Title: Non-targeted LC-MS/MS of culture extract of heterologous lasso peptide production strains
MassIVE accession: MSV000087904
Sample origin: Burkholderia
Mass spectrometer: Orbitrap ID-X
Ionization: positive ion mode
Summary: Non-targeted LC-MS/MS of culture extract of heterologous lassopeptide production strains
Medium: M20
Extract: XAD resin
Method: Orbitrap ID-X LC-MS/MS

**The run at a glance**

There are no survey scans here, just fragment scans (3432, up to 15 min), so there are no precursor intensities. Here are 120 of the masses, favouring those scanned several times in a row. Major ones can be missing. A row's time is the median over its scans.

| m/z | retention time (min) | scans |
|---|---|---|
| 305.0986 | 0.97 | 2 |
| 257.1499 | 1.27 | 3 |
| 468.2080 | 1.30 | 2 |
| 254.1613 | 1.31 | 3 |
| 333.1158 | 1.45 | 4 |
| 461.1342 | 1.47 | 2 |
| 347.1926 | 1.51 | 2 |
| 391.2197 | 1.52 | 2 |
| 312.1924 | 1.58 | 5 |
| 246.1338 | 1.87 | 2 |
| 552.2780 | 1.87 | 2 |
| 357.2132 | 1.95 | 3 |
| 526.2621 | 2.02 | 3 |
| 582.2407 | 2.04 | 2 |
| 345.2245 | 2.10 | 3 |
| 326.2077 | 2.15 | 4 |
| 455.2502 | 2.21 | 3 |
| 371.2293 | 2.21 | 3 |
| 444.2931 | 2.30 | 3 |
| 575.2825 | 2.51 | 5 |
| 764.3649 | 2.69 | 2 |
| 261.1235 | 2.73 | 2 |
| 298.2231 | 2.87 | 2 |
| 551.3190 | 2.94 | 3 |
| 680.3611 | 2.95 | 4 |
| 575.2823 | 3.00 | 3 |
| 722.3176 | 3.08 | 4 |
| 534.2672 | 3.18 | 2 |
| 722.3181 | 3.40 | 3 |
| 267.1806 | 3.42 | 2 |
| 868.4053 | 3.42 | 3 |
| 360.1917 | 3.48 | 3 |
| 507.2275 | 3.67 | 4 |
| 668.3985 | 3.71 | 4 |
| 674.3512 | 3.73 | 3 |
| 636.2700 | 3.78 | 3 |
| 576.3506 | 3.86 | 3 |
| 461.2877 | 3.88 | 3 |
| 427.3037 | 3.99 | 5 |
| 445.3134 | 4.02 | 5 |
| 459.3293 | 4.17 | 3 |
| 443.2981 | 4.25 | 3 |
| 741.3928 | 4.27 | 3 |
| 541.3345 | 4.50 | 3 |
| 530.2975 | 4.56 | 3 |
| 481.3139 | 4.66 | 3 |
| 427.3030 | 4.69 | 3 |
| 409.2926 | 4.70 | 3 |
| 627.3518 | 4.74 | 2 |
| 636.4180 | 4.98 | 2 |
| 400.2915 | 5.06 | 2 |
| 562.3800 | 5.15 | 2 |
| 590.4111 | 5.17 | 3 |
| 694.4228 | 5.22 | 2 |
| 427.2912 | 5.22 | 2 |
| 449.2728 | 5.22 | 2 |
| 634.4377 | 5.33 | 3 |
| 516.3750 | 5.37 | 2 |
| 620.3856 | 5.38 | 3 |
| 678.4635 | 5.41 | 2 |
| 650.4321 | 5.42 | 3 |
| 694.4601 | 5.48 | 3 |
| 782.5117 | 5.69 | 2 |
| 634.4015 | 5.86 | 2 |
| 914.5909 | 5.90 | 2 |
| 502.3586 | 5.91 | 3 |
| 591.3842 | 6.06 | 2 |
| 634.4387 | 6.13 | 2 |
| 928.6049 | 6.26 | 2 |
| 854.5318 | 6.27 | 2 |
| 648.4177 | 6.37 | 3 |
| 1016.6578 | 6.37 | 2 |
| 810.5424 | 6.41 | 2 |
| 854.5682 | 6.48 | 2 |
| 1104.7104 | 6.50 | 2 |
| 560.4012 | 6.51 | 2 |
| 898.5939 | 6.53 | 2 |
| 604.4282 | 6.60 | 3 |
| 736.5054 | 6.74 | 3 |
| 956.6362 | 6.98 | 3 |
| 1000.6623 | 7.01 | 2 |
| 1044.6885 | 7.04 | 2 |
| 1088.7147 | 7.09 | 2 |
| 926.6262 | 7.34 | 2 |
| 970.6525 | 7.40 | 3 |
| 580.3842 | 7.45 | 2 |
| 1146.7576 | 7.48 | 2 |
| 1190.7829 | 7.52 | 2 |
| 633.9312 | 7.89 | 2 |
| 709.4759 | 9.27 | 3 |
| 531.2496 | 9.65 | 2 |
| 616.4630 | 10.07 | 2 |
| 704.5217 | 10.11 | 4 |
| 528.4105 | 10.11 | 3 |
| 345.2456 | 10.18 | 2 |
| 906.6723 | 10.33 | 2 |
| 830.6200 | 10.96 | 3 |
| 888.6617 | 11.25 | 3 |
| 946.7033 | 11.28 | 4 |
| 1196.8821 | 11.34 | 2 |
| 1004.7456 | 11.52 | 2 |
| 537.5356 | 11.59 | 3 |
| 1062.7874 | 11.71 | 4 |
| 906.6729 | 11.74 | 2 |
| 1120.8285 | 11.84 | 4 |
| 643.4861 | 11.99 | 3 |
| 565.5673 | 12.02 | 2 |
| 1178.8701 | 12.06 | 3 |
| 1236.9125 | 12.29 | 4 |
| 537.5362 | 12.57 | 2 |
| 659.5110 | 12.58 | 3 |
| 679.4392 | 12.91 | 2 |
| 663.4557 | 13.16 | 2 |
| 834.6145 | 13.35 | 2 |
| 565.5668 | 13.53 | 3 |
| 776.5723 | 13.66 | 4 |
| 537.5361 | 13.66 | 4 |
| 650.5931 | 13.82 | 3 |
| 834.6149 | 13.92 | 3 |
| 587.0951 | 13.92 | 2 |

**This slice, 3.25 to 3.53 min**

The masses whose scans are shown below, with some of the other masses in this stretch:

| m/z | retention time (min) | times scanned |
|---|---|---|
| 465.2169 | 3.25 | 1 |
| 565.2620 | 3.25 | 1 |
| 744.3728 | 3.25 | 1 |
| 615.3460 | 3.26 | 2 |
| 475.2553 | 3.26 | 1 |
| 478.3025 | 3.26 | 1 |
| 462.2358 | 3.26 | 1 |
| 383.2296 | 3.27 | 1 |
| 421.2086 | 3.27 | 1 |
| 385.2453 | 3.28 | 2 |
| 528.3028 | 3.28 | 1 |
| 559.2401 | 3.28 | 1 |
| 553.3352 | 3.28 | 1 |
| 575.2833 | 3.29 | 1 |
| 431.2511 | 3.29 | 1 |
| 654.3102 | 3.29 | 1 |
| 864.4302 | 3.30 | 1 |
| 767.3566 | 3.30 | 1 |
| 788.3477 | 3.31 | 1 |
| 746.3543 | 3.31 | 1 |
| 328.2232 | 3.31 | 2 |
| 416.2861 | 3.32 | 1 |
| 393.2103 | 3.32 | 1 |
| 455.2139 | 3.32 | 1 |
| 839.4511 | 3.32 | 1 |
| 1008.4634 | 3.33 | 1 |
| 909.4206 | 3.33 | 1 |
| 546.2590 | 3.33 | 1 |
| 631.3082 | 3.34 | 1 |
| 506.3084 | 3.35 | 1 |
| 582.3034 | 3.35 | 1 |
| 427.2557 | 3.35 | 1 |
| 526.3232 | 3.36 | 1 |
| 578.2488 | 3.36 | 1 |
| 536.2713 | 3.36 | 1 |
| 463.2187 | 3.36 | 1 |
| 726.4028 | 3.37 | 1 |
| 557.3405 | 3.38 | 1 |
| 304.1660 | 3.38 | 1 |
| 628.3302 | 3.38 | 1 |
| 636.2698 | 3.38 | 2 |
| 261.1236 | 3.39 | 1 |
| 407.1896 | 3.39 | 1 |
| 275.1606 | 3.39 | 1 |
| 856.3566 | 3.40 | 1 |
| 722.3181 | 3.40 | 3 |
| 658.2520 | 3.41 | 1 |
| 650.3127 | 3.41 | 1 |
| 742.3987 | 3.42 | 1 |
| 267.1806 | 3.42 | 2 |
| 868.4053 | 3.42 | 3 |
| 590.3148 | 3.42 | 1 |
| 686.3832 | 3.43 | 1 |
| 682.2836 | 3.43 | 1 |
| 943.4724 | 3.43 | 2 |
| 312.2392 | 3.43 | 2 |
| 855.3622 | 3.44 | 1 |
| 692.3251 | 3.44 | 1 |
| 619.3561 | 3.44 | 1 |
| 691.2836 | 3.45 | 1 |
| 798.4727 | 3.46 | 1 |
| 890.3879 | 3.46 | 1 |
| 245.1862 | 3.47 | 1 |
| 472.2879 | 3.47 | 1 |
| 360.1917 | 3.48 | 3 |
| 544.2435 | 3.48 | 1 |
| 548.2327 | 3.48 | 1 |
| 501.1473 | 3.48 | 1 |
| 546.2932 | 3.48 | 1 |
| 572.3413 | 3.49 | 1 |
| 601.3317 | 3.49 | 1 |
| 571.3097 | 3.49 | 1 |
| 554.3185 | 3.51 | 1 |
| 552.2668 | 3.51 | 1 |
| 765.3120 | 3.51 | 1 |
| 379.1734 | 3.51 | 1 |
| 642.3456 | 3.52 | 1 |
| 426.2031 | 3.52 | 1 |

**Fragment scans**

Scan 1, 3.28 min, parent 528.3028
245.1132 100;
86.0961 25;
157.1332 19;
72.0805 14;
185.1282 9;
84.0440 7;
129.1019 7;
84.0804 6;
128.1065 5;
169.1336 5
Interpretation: Ion formula probably C24H42N5O8+.
Peak assignments: 72.0805 C4H10N+; 84.0440 C4H6NO+; 84.0804 C5H10N+; 86.0961 C5H12N+; 128.1065 C7H14NO+; 129.1019 C6H13N2O+; 157.1332 C8H17N2O+; 169.1336 C9H17N2O+; 185.1282 C9H17N2O2+; 245.1132 C10H17N2O5+

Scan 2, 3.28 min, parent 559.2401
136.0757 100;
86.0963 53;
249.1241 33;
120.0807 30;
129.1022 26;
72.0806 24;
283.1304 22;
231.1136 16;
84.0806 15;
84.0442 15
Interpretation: Ion formula probably C27H35N4O9+.
Peak assignments: 72.0806 C4H10N+; 84.0442 C4H6NO+; 84.0806 C5H10N+; 86.0963 C5H12N+; 120.0807 C8H10N+; 129.1022 C6H13N2O+; 136.0757 C8H10NO+; 231.1136 C13H15N2O2+; 249.1241 C13H17N2O3+; 283.1304 C16H17N3O2+•

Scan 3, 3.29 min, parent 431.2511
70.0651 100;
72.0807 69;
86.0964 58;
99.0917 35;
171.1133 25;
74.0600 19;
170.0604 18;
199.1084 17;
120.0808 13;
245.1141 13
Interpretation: Ion C19H35N4O7+, likely [M+H]+ of C19H34N4O7; structure open. A better scan would help confirm this.
Peak assignments: 70.0651 C4H8N+; 72.0807 C4H10N+; 74.0600 C3H8NO+; 86.0964 C5H12N+; 99.0917 C5H11N2+; 120.0808 C8H10N+; 170.0604 C11H8NO+; 171.1133 C8H15N2O2+; 199.1084 C9H15N2O3+; 245.1141 C10H17N2O5+

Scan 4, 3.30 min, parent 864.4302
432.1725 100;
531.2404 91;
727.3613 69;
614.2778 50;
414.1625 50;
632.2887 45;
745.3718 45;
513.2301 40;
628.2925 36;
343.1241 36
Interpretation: No confident formula. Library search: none.

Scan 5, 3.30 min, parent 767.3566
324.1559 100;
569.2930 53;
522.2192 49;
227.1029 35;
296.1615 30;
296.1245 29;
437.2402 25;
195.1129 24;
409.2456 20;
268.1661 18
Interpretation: Ion C33H51N8O13+, likely [M+H]+ of C33H50N8O13; structure open. Class: Polypeptides.
Peak assignments: 195.1129 C10H15N2O2+; 268.1661 C13H22N3O3+

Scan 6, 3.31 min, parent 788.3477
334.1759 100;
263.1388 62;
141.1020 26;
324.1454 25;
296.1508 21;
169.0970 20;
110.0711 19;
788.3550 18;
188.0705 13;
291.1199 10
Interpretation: By mass alone: 169.0970 C8H13N2O2+, 141.1020 C7H13N2O+, 110.0711 C5H8N3+. No confident formula. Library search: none.

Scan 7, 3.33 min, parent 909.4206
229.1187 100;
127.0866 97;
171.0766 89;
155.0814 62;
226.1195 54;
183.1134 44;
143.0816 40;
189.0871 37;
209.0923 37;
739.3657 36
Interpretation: Ion formula probably C40H61N8O16+. Another ion of the same compound would help confirm this.
Peak assignments: 127.0866 C6H11N2O+; 143.0816 C6H11N2O2+; 155.0814 C7H11N2O2+; 171.0766 C7H11N2O3+; 183.1134 C9H15N2O2+; 189.0871 C7H13N2O4+; 209.0923 C10H13N2O3+

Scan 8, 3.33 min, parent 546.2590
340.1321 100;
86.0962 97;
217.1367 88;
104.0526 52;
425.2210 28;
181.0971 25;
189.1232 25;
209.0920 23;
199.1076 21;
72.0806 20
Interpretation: Ion C23H40N5O8S+, likely [M+H]+ of C23H39N5O8S; structure open. Class: Polypeptides.
Peak assignments: 72.0806 C4H10N+; 86.0962 C5H12N+; 104.0526 C4H10NS+; 181.0971 C9H13N2O2+; 189.1232 C8H17N2O3+; 199.1076 C9H15N2O3+; 209.0920 C10H13N2O3+; 217.1367 C10H21N2OS+; 340.1321 C15H22N3O4S+
Candidates for C23H39N5O8S [M+H]+, with the chance of each: 0.12 CSCCC(NC(=O)C1CCCN1C(=O)C(N)CCC(=O)O)C(=O)NC(CC(C)C)C(=O)NCC(=O)O (in silico); 0.04 CCC(C)C(NC(=O)C(CCSC)NC(=O)C1CCCN1C(=O)C(N)CCC(=O)O)C(=O)NCC(=O)O (in silico); 0.84 none of these

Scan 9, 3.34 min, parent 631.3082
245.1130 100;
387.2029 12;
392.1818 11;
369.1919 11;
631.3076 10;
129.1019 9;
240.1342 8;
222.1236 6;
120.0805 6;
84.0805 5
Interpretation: Ion C30H43N6O9+, likely [M+H]+ of C30H42N6O9; structure open.
Peak assignments: 84.0805 C5H10N+; 120.0805 C8H10N+; 129.1019 C6H13N2O+; 222.1236 C11H16N3O2+; 240.1342 C11H18N3O3+; 245.1130 C10H17N2O5+; 392.1818 C19H26N3O6+; 631.3076 C30H43N6O9+ (precursor)
Candidates for C30H42N6O9 [M+H]+, with the chance of each: 0.10 CCC(C)C(N)C(=O)NC(CO)C(=O)NC(Cc1c[nH]c2ccccc12)C(=O)N1CCCC1C(=O)NC(CCC(=O)O)C(=O)O (in silico); 0.08 CC(O)C(=O)NC(CCCCN)C(=O)NC(Cc1c[nH]c2ccccc12)C(=O)N1CCCC1C(=O)NC(CCC(=O)O)C(=O)O (in silico); 0.82 none of these

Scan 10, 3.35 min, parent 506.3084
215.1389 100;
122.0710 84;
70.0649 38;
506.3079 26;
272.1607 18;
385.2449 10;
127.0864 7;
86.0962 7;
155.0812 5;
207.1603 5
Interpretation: By mass alone: 127.0864 C6H11N2O+, 122.0710 C6H8N3+, 86.0962 C5H12N+, 70.0649 C4H8N+. No confident formula. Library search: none.

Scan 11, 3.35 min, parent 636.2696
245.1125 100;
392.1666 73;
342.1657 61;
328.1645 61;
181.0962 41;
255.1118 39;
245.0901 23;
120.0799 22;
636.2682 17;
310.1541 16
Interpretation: Level 4: C30H34FN9O6 | [M+H]+.
Peak assignments: 120.0799 C8H10N+; 636.2682 C30H35FN9O6+ (precursor)

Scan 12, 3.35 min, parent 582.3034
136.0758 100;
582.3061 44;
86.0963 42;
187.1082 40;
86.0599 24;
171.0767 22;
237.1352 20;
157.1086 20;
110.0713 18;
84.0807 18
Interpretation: By mass alone: 171.0767 C7H11N2O3+, 136.0758 C8H10NO+, 110.0713 C5H8N3+, 86.0963 C5H12N+, 86.0599 C4H8NO+, 84.0807 C5H10N+. No confident formula. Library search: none.

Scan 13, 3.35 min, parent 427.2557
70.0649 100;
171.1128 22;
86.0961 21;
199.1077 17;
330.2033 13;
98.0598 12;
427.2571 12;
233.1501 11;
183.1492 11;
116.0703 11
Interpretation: Ion C20H35N4O6+, likely [M+H]+ of C20H34N4O6; structure open.
Peak assignments: 70.0649 C4H8N+; 86.0961 C5H12N+; 98.0598 C5H8NO+; 116.0703 C5H10NO2+; 171.1128 C8H15N2O2+; 183.1492 C10H19N2O+; 199.1077 C9H15N2O3+; 233.1501 C10H21N2O4+; 427.2571 C20H35N4O6+ (precursor)
Candidates for C20H34N4O6 [M+H]+, with the chance of each: 0.11 CC(C)CC(N)C(=O)N1CCCC1C(=O)NC(C(=O)N1CCCC1C(=O)O)C(C)O (in silico); 0.07 CCC(C)C(N)C(=O)N1CCCC1C(=O)NC(C(=O)N1CCCC1C(=O)O)C(C)O (in silico); 0.82 none of these

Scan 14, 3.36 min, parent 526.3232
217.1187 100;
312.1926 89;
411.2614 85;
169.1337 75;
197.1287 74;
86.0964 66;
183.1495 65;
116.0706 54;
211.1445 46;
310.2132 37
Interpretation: Ion C25H44N5O7+, likely [M+H]+ of C25H43N5O7; structure open. Class: Polypeptides.
Peak assignments: 86.0964 C5H12N+; 116.0706 C5H10NO2+; 169.1337 C9H17N2O+; 183.1495 C10H19N2O+; 197.1287 C10H17N2O2+; 211.1445 C11H19N2O2+; 217.1187 C9H17N2O4+; 310.2132 C16H28N3O3+; 312.1926 C15H26N3O4+

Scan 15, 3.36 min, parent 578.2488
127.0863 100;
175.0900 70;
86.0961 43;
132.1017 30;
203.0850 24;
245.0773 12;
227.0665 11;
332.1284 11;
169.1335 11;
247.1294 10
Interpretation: Ion C23H40N5O10S+, likely [M+H]+ of C23H39N5O10S; structure open. Class: Carboxylic acids and derivatives.
Peak assignments: 86.0961 C5H12N+; 127.0863 C6H11N2O+; 132.1017 C6H14NO2+; 169.1335 C9H17N2O+; 175.0900 C7H15N2OS+; 227.0665 C9H11N2O5+; 245.0773 C9H13N2O6+; 247.1294 C10H19N2O5+
Candidates for C23H39N5O10S [M+H]+, with the chance of each: 0.10 CCC(C)C(NC(=O)C(CC(=O)O)NC(=O)C(CCC(=O)O)NC(=O)C(CCSC)NC(=O)C(C)N)C(=O)O (in silico); 0.90 none of these

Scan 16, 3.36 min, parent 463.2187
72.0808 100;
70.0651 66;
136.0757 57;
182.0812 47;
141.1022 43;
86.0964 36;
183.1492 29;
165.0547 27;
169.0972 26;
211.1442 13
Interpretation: Ion formula probably C22H31N4O7+.
Peak assignments: 70.0651 C4H8N+; 72.0808 C4H10N+; 86.0964 C5H12N+; 136.0757 C8H10NO+; 141.1022 C7H13N2O+; 165.0547 C9H9O3+; 169.0972 C8H13N2O2+; 182.0812 C9H12NO3+; 183.1492 C10H19N2O+; 211.1442 C11H19N2O2+

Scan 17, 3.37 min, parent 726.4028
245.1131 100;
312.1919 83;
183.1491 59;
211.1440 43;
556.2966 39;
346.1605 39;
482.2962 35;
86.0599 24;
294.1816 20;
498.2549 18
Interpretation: By mass alone: 86.0599 C4H8NO+. No confident formula. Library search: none.

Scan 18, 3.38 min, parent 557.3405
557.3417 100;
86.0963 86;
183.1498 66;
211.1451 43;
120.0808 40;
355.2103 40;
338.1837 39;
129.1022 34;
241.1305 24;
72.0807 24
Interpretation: By mass alone: 129.1022 C6H13N2O+, 120.0808 C8H10N+, 86.0963 C5H12N+, 72.0807 C4H10N+. No confident formula. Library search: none.

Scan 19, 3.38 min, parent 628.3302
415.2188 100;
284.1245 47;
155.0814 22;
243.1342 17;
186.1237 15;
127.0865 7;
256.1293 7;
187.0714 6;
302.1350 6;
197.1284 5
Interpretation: Ion C27H46N7O10+, likely [M+H]+ of C27H45N7O10; structure open.
Peak assignments: 127.0865 C6H11N2O+; 155.0814 C7H11N2O2+; 186.1237 C8H16N3O2+; 187.0714 C7H11N2O4+; 197.1284 C10H17N2O2+; 415.2188 C18H31N4O7+
Candidates for C27H45N7O10 [M+H]+, with the chance of each: 0.08 CCC(C)C(NC(=O)C(CCC(=O)O)NC(=O)CNC(=O)C1CCCN1C(=O)C(NC(=O)C(N)CC(N)=O)C(C)C)C(=O)O (in silico); 0.03 CC(C)CC(NC(=O)C(CCC(=O)O)NC(=O)CNC(=O)C1CCCN1C(=O)C(NC(=O)C(N)CC(N)=O)C(C)C)C(=O)O (in silico); 0.89 none of these

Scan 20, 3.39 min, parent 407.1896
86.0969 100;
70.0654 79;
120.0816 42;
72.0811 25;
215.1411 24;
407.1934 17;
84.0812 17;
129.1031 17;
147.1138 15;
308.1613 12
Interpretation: Ion formula probably C17H28N4NaO6+. Another ion of the same compound would help confirm this.
Peak assignments: 70.0654 C4H8N+; 72.0811 C4H10N+; 84.0812 C5H10N+; 86.0969 C5H12N+; 120.0816 C8H10N+; 129.1031 C6H13N2O+; 215.1411 C13H20NaO+; 308.1613 C15H22N3O4+ loss of C2H6NNaO2; 407.1934 C17H28N4NaO6+ (precursor)

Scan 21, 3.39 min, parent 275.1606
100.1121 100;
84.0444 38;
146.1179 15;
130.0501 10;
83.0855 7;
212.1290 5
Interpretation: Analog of gamma-Glutamylleucine (CC(C)CC(N=C(O)CCC(N)C(=O)O)C(=O)O); mass difference +14.0157, +CH2. That gives C12H22N2O5 ([M+H]+). Likely change: one more CH2 (methylated form or homolog). The formula is firmer than the structure.
Peak assignments: 84.0444 C4H6NO+; 100.1121 C6H14N+; 130.0501 C5H8NO3+; 146.1179 C7H16NO2+; 212.1290 C11H18NO3+ loss of CH5NO2

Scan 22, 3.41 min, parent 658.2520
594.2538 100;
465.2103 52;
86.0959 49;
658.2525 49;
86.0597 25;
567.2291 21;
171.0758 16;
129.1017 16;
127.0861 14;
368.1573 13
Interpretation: Comes out with scan 11, and the two masses fit one molecule, C30H34FN9O6, as [M+H]+ there and [M+Na]+ here. From this scan alone: By mass alone: 171.0758 C7H11N2O3+, 86.0959 C5H12N+, 86.0597 C4H8NO+. No confident formula. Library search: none.

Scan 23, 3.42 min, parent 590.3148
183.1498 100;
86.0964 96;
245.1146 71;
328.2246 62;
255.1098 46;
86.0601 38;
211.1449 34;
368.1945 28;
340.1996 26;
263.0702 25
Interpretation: By mass alone: 86.0964 C5H12N+, 86.0601 C4H8NO+. No confident formula. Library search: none.

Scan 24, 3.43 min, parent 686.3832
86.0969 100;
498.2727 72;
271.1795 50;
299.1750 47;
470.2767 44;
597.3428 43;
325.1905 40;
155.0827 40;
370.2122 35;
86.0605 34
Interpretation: By mass alone: 86.0969 C5H12N+, 86.0605 C4H8NO+. No confident formula. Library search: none.

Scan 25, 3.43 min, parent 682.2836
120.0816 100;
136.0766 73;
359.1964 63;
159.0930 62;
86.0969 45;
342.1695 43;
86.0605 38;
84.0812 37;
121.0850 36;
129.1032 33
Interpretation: By mass alone: 86.0969 C5H12N+, 86.0605 C4H8NO+, 84.0812 C5H10N+. No confident formula. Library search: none.

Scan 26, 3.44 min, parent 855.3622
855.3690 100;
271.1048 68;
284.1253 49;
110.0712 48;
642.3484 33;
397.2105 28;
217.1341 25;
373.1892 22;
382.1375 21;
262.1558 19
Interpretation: By mass alone: 110.0712 C5H8N3+. No confident formula. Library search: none.

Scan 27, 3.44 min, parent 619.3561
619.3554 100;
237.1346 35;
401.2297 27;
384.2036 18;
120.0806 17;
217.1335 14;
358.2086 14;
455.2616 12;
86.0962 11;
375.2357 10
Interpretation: Ion formula probably C29H47N8O7+.
Peak assignments: 86.0962 C5H12N+; 120.0806 C8H10N+; 217.1335 C13H17N2O+; 237.1346 C11H17N4O2+; 358.2086 C15H28N5O5+; 375.2357 C15H31N6O5+; 384.2036 C20H26N5O3+; 455.2616 C20H35N6O6+; 619.3554 C29H47N8O7+ (precursor)

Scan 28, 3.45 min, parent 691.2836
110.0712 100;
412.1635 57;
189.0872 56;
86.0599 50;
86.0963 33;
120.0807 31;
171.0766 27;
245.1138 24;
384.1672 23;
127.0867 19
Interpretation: Ion formula probably C33H39N8O9+.
Peak assignments: 86.0599 C4H8NO+; 86.0963 C5H12N+; 110.0712 C5H8N3+; 120.0807 C8H10N+; 127.0867 C6H11N2O+; 171.0766 C7H11N2O3+; 189.0872 C7H13N2O4+; 384.1672 C19H22N5O4+

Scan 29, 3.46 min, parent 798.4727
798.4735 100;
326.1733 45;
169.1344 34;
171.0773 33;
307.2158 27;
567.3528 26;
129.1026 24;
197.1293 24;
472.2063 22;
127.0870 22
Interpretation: By mass alone: 129.1026 C6H13N2O+, 127.0870 C6H11N2O+. No confident formula. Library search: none.

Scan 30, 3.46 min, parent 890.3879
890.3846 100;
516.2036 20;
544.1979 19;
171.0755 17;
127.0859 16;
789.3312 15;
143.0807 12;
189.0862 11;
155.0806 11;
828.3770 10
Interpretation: Ion formula probably C37H57N9NaO15+. Another ion of the same compound would help confirm this.
Peak assignments: 127.0859 C6H11N2O+; 143.0807 C6H11N2O2+; 155.0806 C7H11N2O2+; 171.0755 C7H11N2O3+; 890.3846 C37H57N9NaO15+ (precursor)

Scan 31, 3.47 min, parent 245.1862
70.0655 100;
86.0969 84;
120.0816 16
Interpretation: Ion formula C12H25N2O3+; adduct and structure open. Class: Carboxylic acids and derivatives. Possibly formed in the source.
Peak assignments: 70.0655 C4H8N+; 86.0969 C5H12N+; 120.0816 C8H10N+

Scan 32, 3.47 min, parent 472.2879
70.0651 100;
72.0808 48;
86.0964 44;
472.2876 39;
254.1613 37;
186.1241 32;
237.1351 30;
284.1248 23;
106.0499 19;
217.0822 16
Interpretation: Ion C20H38N7O6+, likely [M+H]+ of C20H37N7O6; structure open. Class: Polypeptides. A better scan would help confirm this.
Peak assignments: 70.0651 C4H8N+; 72.0808 C4H10N+; 86.0964 C5H12N+; 106.0499 C3H8NO3+; 186.1241 C8H16N3O2+; 237.1351 C11H17N4O2+; 254.1613 C11H20N5O2+; 284.1248 C12H18N3O5+; 472.2876 C20H38N7O6+ (precursor)

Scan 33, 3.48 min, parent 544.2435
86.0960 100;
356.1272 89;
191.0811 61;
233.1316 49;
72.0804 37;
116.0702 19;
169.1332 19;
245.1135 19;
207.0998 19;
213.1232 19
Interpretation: Ion formula probably C23H38N5O8S+.
Peak assignments: 72.0804 C4H10N+; 86.0960 C5H12N+; 116.0702 C5H10NO2+; 169.1332 C9H17N2O+; 191.0811 C10H11N2O2+; 207.0998 C10H13N3O2+•; 213.1232 C10H17N2O3+; 245.1135 C10H17N2O5+; 356.1272 C15H22N3O5S+

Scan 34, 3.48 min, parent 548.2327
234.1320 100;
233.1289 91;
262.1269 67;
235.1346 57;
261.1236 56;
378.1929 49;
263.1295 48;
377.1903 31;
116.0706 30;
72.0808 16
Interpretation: By mass alone: 116.0706 C5H10NO2+, 72.0808 C4H10N+. No confident formula. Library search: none.

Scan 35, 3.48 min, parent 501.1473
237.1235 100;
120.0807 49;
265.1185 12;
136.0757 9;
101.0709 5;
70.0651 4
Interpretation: By mass alone: 136.0757 C8H10NO+, 120.0807 C8H10N+. Ranked ion formulas (unconfirmed): C19H25N4O12+, score 0.21. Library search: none.

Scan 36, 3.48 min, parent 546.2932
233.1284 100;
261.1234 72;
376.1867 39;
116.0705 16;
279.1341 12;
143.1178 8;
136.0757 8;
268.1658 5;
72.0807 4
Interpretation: Tentatively CC(N)C(=O)NC(C(=O)N1CCCC1C(=O)NC(Cc1ccc(O)cc1)C(=O)N1CCCC1C(=O)O)C(C)C or a related isomer (C27H39N5O7, [M+H]+). Class: Polypeptides.
Peak assignments: 72.0807 C4H10N+; 116.0705 C5H10NO2+; 136.0757 C8H10NO+; 143.1178 C7H15N2O+; 233.1284 C13H17N2O2+; 261.1234 C14H17N2O3+; 268.1658 C13H22N3O3+; 279.1341 C14H19N2O4+; 376.1867 C19H26N3O5+

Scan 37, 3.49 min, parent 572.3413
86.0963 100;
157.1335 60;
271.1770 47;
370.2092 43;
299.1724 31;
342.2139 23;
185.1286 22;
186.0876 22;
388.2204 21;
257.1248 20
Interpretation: Ion C25H46N7O8+, likely [M+H]+ of C25H45N7O8; structure open. Class: Polypeptides.
Peak assignments: 86.0963 C5H12N+; 157.1335 C8H17N2O+; 185.1286 C9H17N2O2+; 186.0876 C7H12N3O3+; 257.1248 C10H17N4O4+; 271.1770 C12H23N4O3+; 342.2139 C15H28N5O4+; 370.2092 C16H28N5O5+

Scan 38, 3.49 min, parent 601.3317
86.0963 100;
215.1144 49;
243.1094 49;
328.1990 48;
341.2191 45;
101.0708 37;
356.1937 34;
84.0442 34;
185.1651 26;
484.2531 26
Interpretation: By mass alone: 101.0708 C4H9N2O+, 86.0963 C5H12N+, 84.0442 C4H6NO+. No confident formula. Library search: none.

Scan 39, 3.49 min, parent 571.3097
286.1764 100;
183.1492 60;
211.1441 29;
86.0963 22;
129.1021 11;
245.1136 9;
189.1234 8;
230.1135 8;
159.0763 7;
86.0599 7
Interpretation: Ion formula probably C25H43N6O9+.
Peak assignments: 86.0599 C4H8NO+; 86.0963 C5H12N+; 129.1021 C6H13N2O+; 159.0763 C6H11N2O3+; 183.1492 C10H19N2O+; 189.1234 C8H17N2O3+; 211.1441 C11H19N2O2+; 230.1135 C9H16N3O4+; 286.1764 C13H24N3O4+

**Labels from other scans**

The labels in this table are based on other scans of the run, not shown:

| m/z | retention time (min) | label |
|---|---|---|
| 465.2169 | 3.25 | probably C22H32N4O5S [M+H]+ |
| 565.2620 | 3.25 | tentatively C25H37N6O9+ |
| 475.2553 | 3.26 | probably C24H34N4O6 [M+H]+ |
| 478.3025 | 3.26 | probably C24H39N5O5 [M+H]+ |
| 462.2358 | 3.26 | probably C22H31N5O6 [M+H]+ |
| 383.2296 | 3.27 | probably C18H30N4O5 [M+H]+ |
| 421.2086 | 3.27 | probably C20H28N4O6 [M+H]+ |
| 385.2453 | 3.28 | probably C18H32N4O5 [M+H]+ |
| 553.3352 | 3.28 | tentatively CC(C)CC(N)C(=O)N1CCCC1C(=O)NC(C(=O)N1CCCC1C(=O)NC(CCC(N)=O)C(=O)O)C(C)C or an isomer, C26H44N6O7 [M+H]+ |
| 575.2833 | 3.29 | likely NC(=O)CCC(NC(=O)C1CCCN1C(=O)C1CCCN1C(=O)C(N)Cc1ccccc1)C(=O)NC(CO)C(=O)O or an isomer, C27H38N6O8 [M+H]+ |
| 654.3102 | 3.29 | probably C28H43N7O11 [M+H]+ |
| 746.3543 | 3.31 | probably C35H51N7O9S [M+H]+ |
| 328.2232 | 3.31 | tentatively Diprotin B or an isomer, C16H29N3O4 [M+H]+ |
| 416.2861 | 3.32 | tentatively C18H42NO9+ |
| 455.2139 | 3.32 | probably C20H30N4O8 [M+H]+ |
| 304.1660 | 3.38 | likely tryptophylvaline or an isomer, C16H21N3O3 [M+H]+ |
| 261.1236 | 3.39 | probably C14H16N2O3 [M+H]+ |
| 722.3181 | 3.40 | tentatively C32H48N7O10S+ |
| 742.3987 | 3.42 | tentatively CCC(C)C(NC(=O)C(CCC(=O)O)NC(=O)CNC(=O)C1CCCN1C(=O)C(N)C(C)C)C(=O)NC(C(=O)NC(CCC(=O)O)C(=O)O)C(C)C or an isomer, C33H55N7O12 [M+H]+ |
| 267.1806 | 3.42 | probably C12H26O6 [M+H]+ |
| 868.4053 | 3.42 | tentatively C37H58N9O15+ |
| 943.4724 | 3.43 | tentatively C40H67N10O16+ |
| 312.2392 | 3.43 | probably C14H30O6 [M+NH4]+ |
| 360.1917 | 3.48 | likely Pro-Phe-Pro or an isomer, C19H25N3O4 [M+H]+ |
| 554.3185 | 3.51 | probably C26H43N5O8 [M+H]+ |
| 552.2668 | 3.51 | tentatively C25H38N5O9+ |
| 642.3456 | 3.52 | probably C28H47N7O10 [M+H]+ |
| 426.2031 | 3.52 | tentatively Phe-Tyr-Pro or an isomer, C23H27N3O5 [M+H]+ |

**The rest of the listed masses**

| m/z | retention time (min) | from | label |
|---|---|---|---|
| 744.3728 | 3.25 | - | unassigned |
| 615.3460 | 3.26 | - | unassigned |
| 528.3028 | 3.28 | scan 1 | tentatively C24H42N5O8+ |
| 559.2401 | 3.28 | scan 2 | tentatively C27H35N4O9+ |
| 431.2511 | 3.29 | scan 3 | probably C19H34N4O7 [M+H]+ |
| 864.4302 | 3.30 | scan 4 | unassigned |
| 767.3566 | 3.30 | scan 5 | probably C33H50N8O13 [M+H]+ |
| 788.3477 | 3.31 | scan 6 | unassigned |
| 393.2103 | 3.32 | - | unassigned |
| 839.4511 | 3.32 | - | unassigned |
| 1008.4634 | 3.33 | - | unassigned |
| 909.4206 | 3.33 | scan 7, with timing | probably [2M+H]+ of the molecule that gives 455.2139 (C20H30N4O8) |
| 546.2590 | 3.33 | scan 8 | probably C23H39N5O8S [M+H]+ |
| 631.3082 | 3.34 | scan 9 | probably C30H42N6O9 [M+H]+ |
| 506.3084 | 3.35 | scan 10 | unassigned |
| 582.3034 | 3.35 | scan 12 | unassigned |
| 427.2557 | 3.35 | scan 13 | probably C20H34N4O6 [M+H]+ |
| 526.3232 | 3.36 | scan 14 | probably C25H43N5O7 [M+H]+ |
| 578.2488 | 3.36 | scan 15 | probably C23H39N5O10S [M+H]+ |
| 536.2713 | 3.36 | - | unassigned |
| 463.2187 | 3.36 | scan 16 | tentatively C22H31N4O7+ |
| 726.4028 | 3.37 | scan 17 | unassigned |
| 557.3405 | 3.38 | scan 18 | unassigned |
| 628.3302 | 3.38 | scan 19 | probably C27H45N7O10 [M+H]+ |
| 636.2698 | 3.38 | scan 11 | probably C30H34FN9O6 [M+H]+ |
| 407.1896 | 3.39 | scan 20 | tentatively C17H28N4NaO6+ |
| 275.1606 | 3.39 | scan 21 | probably C12H22N2O5 [M+H]+ |
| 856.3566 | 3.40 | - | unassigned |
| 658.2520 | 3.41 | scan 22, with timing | probably [M+Na]+ of the molecule that gives 636.2698 (C30H34FN9O6) |
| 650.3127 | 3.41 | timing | probably [M+Na]+ of the molecule that gives 628.3302 (C27H45N7O10) |
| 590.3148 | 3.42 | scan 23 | unassigned |
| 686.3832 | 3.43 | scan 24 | unassigned |
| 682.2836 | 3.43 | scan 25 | unassigned |
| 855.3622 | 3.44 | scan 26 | unassigned |
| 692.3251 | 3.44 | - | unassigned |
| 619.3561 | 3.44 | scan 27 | tentatively C29H47N8O7+ |
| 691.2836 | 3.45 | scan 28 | tentatively C33H39N8O9+ |
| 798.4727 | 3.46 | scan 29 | unassigned |
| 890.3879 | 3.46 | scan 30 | tentatively C37H57N9NaO15+ |
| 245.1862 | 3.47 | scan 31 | C12H25N2O3+ |
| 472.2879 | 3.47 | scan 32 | probably C20H37N7O6 [M+H]+ |
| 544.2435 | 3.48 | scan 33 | tentatively C23H38N5O8S+ |
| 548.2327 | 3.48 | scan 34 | unassigned |
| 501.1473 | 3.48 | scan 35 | unassigned |
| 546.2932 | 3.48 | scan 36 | tentatively CC(N)C(=O)NC(C(=O)N1CCCC1C(=O)NC(Cc1ccc(O)cc1)C(=O)N1CCCC1C(=O)O)C(C)C or an isomer, C27H39N5O7 [M+H]+ |
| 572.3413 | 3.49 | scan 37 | probably C25H45N7O8 [M+H]+ |
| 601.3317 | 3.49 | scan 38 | unassigned |
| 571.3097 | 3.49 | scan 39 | tentatively C25H43N6O9+ |
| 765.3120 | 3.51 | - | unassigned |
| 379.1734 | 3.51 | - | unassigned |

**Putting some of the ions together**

- At 3.32 min, 2 masses probably come from one molecule, C20H30N4O8: 455.2139 [M+H]+ and 909.4206 [2M+H]+.
- At 3.38 min, 2 masses probably come from one molecule, C27H45N7O10: 628.3302 [M+H]+ and 650.3127 [M+Na]+.
- At 3.38 min, 2 masses probably come from one molecule, C30H34FN9O6: 636.2698 [M+H]+ and 658.2520 [M+Na]+.